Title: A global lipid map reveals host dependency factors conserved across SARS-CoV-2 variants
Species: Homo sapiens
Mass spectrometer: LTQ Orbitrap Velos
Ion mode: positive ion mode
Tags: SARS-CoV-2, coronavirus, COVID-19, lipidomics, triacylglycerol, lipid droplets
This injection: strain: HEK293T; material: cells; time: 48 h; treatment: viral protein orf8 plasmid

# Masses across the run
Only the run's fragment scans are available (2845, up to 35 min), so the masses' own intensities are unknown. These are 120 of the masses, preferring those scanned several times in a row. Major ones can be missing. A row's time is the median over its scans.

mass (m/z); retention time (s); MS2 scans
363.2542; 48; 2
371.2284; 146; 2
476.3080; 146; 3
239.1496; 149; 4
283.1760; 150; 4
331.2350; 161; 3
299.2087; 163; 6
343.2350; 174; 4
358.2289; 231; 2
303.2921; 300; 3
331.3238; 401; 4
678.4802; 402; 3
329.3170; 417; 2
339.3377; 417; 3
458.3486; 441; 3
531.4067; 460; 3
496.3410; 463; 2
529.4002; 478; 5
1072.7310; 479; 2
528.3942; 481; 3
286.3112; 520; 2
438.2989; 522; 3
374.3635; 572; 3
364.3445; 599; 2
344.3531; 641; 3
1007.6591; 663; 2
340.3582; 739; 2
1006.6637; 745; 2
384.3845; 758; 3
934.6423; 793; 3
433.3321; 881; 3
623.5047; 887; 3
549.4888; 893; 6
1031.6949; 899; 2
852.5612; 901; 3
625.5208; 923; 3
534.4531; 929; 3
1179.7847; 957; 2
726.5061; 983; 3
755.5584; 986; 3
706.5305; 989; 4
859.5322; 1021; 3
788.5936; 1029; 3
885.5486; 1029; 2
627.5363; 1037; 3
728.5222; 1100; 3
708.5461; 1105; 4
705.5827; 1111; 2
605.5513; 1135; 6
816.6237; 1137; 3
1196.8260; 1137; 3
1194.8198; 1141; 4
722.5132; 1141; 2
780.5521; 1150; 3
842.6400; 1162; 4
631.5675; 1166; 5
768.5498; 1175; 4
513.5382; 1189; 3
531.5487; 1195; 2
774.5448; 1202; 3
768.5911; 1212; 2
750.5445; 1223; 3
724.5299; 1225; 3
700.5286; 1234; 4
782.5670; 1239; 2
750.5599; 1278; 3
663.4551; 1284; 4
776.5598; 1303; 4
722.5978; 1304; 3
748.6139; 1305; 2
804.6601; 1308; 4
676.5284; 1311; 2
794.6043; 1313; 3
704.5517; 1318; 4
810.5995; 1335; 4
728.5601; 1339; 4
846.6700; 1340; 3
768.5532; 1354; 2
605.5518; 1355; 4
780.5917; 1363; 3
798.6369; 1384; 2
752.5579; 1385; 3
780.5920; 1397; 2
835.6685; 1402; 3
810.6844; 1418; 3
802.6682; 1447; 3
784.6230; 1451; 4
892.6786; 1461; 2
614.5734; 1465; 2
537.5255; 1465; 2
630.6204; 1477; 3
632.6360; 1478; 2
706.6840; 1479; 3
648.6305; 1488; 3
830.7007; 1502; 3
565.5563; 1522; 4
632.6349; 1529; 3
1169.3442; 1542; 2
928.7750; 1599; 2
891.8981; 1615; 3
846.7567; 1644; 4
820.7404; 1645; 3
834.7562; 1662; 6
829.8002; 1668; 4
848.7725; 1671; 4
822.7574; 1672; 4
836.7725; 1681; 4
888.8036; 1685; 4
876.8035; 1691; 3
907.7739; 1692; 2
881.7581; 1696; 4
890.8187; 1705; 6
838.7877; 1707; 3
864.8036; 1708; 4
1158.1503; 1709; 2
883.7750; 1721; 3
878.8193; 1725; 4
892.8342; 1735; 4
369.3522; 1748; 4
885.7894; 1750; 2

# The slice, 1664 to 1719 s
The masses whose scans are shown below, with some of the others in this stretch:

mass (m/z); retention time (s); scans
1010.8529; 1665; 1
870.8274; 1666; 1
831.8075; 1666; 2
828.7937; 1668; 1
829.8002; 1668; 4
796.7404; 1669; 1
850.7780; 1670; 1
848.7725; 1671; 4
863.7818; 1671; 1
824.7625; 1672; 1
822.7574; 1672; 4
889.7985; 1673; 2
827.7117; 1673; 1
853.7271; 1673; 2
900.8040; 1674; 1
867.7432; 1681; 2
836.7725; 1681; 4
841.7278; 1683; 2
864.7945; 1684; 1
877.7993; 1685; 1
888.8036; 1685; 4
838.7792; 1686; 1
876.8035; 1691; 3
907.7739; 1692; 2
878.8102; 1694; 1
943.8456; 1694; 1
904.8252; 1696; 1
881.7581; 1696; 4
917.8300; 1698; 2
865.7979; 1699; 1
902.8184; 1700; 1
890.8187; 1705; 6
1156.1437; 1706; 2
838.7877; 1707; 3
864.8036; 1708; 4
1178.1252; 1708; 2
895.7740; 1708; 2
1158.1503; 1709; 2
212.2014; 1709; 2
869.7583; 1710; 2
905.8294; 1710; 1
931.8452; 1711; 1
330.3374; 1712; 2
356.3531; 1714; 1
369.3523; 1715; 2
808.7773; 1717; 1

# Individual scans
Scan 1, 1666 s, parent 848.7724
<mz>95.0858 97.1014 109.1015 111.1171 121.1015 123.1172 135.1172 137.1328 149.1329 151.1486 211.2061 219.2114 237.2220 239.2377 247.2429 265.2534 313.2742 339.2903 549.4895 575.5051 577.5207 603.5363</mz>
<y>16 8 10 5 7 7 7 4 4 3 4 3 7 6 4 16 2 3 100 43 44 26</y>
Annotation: triacylglycerol; TG 50:2; C53H98O6; [M+NH4]+.
Fragment ions: 95.0858 = C7H11+; 97.1014 = C7H13+; 109.1015 = C8H13+; 111.1171 = C8H15+; 121.1015 = C9H13+; 123.1172 = C9H15+; 135.1172 = C10H15+; 149.1329 = C11H17+; 211.2061 = C14H27O+; 237.2220 = C16H29O+; 239.2377 = C16H31O+; 247.2429 = C18H31+; 265.2534 = C18H33O+; 549.4895 = C35H65O4+; 575.5051 = C37H67O4+; 577.5207 = C37H69O4+; 603.5363 = C39H71O4+

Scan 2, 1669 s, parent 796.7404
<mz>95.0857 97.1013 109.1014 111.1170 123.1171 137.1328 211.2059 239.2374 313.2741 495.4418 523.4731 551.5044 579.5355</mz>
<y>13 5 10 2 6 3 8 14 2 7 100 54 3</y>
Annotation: Lipid: TG 46:0 (C49H94O6, [M+NH4]+).
Fragment ions: 95.0857 = C7H11+; 97.1013 = C7H13+; 109.1014 = C8H13+; 123.1171 = C9H15+; 211.2059 = C14H27O+; 239.2374 = C16H31O+; 495.4418 = C31H59O4+; 523.4731 = C33H63O4+; 551.5044 = C35H67O4+

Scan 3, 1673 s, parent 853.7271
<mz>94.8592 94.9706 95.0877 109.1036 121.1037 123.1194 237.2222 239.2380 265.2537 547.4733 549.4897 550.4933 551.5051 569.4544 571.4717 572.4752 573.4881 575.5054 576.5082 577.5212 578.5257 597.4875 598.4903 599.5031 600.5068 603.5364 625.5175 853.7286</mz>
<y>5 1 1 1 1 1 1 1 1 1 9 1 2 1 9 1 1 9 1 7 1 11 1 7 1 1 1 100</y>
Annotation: Appears at about the same time as scan 1, and the two masses fit one molecule, C53H98O6, as [M+NH4]+ there and [M+Na]+ here. That would make the ion C53H98NaO6+.
Fragment ions: 237.2222 = C16H29O+; 239.2380 = C16H31O+; 265.2537 = C18H33O+; 547.4733 = C35H63O4+; 549.4897 = C35H65O4+; 551.5051 = C35H67O4+; 569.4544 = C35H62NaO4+; 575.5054 = C37H67O4+; 577.5212 = C37H69O4+; 597.4875 = C37H66NaO4+; 603.5364 = C39H71O4+; 625.5175 = C39H70NaO4+; 853.7286 = precursor

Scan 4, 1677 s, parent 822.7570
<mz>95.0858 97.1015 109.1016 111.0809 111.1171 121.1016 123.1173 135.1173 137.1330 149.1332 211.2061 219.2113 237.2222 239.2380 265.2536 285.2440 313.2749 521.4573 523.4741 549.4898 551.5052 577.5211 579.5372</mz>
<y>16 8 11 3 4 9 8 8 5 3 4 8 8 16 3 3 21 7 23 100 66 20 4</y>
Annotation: Lipid: TG 48:1 (C51H96O6, [M+NH4]+).
Fragment ions: 95.0858 = C7H11+; 97.1015 = C7H13+; 109.1016 = C8H13+; 121.1016 = C9H13+; 123.1173 = C9H15+; 135.1173 = C10H15+; 137.1330 = C10H17+; 211.2061 = C14H27O+; 219.2113 = C16H27+; 237.2222 = C16H29O+; 239.2380 = C16H31O+; 313.2749 = C19H37O3+; 521.4573 = C33H61O4+; 523.4741 = C33H63O4+; 549.4898 = C35H65O4+; 551.5052 = C35H67O4+; 577.5211 = C37H69O4+

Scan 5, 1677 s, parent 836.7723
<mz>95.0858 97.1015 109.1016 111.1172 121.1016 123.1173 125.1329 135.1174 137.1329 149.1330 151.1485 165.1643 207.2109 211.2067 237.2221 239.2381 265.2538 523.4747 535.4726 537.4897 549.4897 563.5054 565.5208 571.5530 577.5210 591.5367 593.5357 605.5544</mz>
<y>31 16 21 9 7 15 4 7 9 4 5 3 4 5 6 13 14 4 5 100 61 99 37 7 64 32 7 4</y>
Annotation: [M+NH4]+ of TG 49:1, C52H98O6 (rule-based lipid annotation).
Fragment ions: 95.0858 = C7H11+; 97.1015 = C7H13+; 109.1016 = C8H13+; 111.1172 = C8H15+; 121.1016 = C9H13+; 123.1173 = C9H15+; 135.1174 = C10H15+; 137.1329 = C10H17+; 149.1330 = C11H17+; 151.1485 = C11H19+; 211.2067 = C14H27O+; 237.2221 = C16H29O+; 239.2381 = C16H31O+; 265.2538 = C18H33O+; 535.4726 = C34H63O4+; 537.4897 = C34H65O4+; 549.4897 = C35H65O4+; 563.5054 = C36H67O4+; 565.5208 = C36H69O4+; 577.5210 = C37H69O4+; 591.5367 = C38H71O4+

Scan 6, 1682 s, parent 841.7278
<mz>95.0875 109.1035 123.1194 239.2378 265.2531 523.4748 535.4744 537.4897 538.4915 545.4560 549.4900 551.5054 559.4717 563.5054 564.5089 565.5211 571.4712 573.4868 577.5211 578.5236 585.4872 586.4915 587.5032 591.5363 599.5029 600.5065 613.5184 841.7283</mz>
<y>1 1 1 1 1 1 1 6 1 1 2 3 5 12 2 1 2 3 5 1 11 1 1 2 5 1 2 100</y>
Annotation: Elutes with scan 5, and the two masses fit one molecule, C52H98O6, as [M+NH4]+ there and [M+Na]+ here. So this ion is probably C52H98NaO6+.
Fragment ions: 239.2378 = C16H31O+; 265.2531 = C18H33O+; 523.4748 = C33H63O4+; 535.4744 = C34H63O4+; 537.4897 = C34H65O4+; 549.4900 = C35H65O4+; 551.5054 = C35H67O4+; 563.5054 = C36H67O4+; 565.5211 = C36H69O4+; 571.4712 = C35H64NaO4+; 573.4868 = C35H66NaO4+; 577.5211 = C37H69O4+; 585.4872 = C36H66NaO4+; 591.5363 = C38H71O4+; 599.5029 = C37H68NaO4+; 613.5184 = C38H70NaO4+; 841.7283 = precursor

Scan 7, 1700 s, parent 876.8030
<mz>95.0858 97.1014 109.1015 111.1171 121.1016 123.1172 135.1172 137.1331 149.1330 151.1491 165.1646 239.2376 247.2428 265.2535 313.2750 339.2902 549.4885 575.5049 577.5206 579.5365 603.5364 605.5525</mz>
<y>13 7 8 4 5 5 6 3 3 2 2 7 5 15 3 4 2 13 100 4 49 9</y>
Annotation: [M+NH4]+ of TG 52:2, C55H102O6 (rule-based lipid annotation).
Fragment ions: 95.0858 = C7H11+; 97.1014 = C7H13+; 109.1015 = C8H13+; 111.1171 = C8H15+; 121.1016 = C9H13+; 123.1172 = C9H15+; 135.1172 = C10H15+; 239.2376 = C16H31O+; 247.2428 = C18H31+; 265.2535 = C18H33O+; 339.2902 = C21H39O3+; 575.5049 = C37H67O4+; 577.5206 = C37H69O4+; 603.5364 = C39H71O4+; 605.5525 = C39H73O4+

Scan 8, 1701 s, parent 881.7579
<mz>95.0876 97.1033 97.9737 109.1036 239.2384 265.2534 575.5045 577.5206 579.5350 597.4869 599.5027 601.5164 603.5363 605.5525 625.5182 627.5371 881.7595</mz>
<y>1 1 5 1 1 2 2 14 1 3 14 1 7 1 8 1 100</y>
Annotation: Likely formula C55H102O6 ([M+Na]+, ion C55H102NaO6+). (p = 0.95). Likely class: Glycerolipids.
Fragment ions: 239.2384 = C16H31O+; 265.2534 = C18H33O+; 575.5045 = C37H67O4+; 577.5206 = C37H69O4+; 597.4869 = C37H66NaO4+; 599.5027 = C37H68NaO4+; 601.5164 = C37H70NaO4+; 603.5363 = C39H71O4+; 605.5525 = C39H73O4+; 625.5182 = C39H70NaO4+; 627.5371 = C41H71O4+; 881.7595 = precursor

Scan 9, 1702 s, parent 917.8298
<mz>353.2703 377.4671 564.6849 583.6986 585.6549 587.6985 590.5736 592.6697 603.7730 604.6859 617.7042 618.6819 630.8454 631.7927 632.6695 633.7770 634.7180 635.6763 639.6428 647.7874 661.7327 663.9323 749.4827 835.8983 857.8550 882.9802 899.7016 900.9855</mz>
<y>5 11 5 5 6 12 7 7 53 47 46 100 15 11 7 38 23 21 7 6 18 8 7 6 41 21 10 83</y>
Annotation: Best ion formula, uncertain: C57H109N2O6+. This ion alone may not settle the call.

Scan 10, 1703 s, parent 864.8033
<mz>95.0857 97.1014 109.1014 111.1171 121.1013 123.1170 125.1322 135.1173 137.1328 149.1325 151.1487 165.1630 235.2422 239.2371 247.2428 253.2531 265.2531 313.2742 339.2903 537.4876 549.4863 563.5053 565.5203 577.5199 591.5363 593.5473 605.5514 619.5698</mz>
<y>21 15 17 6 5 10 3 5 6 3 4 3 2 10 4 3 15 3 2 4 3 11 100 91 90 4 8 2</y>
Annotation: triacylglycerol; TG 51:1; C54H102O6; [M+NH4]+.
Fragment ions: 95.0857 = C7H11+; 97.1014 = C7H13+; 109.1014 = C8H13+; 111.1171 = C8H15+; 121.1013 = C9H13+; 123.1170 = C9H15+; 135.1173 = C10H15+; 137.1328 = C10H17+; 151.1487 = C11H19+; 239.2371 = C16H31O+; 247.2428 = C18H31+; 265.2531 = C18H33O+; 563.5053 = C36H67O4+; 565.5203 = C36H69O4+; 577.5199 = C37H69O4+; 591.5363 = C38H71O4+; 605.5514 = C39H73O4+

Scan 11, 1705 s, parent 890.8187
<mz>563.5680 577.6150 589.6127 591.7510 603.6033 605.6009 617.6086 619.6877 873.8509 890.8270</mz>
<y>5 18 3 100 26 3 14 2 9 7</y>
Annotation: Best ion formula, uncertain: C56H108NO6+.

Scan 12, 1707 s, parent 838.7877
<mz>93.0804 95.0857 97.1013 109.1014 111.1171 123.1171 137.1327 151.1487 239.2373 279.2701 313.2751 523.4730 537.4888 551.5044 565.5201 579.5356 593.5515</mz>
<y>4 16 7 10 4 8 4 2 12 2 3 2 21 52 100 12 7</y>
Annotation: [M+NH4]+ of TG 49:0, C52H100O6 (rule-based lipid annotation).
Fragment ions: 95.0857 = C7H11+; 97.1013 = C7H13+; 109.1014 = C8H13+; 123.1171 = C9H15+; 137.1327 = C10H17+; 239.2373 = C16H31O+; 537.4888 = C34H65O4+; 551.5044 = C35H67O4+; 565.5201 = C36H69O4+; 579.5356 = C37H71O4+; 593.5515 = C38H73O4+

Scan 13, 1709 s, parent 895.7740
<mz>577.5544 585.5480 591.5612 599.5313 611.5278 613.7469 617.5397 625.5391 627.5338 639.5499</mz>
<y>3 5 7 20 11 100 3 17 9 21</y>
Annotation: Ion formula C56H104NaO6+; adduct and structure open. A better scan would help confirm this.

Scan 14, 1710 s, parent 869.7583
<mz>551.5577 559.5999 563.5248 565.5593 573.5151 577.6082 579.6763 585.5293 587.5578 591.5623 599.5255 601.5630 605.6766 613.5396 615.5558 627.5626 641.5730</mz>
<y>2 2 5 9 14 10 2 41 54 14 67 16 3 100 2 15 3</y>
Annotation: Elutes with scan 10, and the two masses fit one molecule, C54H102O6, as [M+NH4]+ there and [M+Na]+ here. So this ion is probably C54H102NaO6+.

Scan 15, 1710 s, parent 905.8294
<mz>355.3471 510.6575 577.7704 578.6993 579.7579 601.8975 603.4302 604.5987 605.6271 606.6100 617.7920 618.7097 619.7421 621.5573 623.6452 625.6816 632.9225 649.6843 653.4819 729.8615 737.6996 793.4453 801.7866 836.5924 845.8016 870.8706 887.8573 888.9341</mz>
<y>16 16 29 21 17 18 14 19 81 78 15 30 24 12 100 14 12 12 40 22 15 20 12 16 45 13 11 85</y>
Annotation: Best ion formula, uncertain: C56H109N2O6+. This ion alone may not settle the call.

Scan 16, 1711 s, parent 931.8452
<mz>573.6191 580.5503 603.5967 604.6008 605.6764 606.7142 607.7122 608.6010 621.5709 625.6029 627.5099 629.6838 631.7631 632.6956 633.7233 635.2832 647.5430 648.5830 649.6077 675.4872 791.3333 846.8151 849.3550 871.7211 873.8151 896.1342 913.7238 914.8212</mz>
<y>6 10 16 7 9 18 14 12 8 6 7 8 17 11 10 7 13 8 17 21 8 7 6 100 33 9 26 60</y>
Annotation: Best ion formula, uncertain: C58H111N2O6+. This ion alone may not settle the call.

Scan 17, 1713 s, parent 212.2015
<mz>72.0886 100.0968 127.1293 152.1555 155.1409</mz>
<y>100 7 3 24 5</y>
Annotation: Best ion formula, uncertain: C13H26NO+. A better scan would help confirm this. Much of the strong signal is not assigned to this ion.

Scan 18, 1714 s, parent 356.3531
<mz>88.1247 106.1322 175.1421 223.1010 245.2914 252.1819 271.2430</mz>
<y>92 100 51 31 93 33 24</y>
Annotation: Ion formula C22H46NO2+; adduct and structure open. Much of the strong signal is not assigned to this ion.

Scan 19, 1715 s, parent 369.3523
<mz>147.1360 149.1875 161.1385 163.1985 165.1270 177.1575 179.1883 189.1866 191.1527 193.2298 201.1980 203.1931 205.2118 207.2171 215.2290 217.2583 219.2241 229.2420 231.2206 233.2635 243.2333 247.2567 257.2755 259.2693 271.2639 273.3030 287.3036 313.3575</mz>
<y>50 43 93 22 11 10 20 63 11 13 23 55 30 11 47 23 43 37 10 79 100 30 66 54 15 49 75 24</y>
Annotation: Ion formula C27H45+; adduct and structure open. A better scan would help confirm this. Much of the strong signal is not assigned to this ion.

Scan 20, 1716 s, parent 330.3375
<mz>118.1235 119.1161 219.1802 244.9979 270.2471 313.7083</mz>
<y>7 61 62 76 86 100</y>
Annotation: Best ion formula, uncertain: C20H44NO2+. Much of the strong signal is not assigned to this ion.

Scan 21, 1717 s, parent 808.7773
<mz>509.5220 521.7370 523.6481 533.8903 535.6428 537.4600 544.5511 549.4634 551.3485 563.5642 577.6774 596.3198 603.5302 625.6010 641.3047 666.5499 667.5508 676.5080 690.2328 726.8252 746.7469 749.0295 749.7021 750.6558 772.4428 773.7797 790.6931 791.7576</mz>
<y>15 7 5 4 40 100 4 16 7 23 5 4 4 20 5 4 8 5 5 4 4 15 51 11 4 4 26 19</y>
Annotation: Best ion formula, uncertain: C51H102NO5+.

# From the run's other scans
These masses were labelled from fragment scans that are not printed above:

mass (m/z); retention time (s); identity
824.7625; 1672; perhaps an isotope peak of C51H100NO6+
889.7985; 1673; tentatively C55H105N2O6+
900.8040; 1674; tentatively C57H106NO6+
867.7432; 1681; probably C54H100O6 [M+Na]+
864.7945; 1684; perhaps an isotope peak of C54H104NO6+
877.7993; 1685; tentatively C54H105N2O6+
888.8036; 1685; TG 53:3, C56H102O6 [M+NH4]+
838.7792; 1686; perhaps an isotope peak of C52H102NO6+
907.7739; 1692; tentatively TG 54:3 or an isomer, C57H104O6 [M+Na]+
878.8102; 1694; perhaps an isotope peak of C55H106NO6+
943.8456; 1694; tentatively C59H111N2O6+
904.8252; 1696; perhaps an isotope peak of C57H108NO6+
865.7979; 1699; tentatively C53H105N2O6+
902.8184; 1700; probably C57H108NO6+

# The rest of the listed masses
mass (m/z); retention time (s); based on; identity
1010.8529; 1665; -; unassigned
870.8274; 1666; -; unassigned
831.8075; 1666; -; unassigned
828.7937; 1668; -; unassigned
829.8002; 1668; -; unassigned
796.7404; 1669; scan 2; TG 46:0, C49H94O6 [M+NH4]+
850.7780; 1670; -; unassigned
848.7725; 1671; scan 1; TG 50:2, C53H98O6 [M+NH4]+
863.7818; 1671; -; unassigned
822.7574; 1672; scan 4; TG 48:1, C51H96O6 [M+NH4]+
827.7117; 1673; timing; probably [M+Na]+ of the molecule that gives 822.7574 (TG 48:1)
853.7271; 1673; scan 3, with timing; probably [M+Na]+ of the molecule that gives 848.7725 (TG 50:2)
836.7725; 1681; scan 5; TG 49:1, C52H98O6 [M+NH4]+
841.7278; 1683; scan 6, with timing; probably [M+Na]+ of the molecule that gives 836.7725 (TG 49:1)
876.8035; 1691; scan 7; TG 52:2, C55H102O6 [M+NH4]+
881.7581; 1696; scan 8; probably C55H102O6 [M+Na]+
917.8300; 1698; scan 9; tentatively C57H109N2O6+
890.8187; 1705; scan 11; tentatively C56H108NO6+
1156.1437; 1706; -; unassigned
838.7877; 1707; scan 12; TG 49:0, C52H100O6 [M+NH4]+
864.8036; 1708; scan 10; TG 51:1, C54H102O6 [M+NH4]+
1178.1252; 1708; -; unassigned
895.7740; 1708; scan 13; probably C56H104NaO6+
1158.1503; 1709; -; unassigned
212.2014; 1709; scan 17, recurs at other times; tentatively C13H26NO+ (the spectrum may be mixed) (perhaps background, or a peak's tail)
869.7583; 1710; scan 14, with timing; probably [M+Na]+ of the molecule that gives 864.8036 (TG 51:1)
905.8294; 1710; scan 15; tentatively C56H109N2O6+
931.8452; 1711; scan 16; tentatively C58H111N2O6+
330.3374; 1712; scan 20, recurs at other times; tentatively C20H44NO2+ (the spectrum may be mixed) (perhaps background, or a peak's tail)
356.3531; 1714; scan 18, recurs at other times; probably C22H46NO2+ (the spectrum may be mixed) (perhaps background, or a peak's tail)
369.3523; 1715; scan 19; probably C27H45+ (the spectrum may be mixed)
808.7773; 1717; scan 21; tentatively C51H102NO5+

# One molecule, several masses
- At 1671 s, 2 masses probably come from one molecule, TG 50:2 (C53H98O6): 848.7725 [M+NH4]+ and 853.7271 [M+Na]+.
- At 1672 s, 2 masses probably come from one molecule, TG 48:1 (C51H96O6): 822.7574 [M+NH4]+ and 827.7117 [M+Na]+.
- At 1681 s, 2 masses probably come from one molecule, TG 49:1 (C52H98O6): 836.7725 [M+NH4]+ and 841.7278 [M+Na]+.
- At 1708 s, 2 masses probably come from one molecule, TG 51:1 (C54H102O6): 864.8036 [M+NH4]+ and 869.7583 [M+Na]+.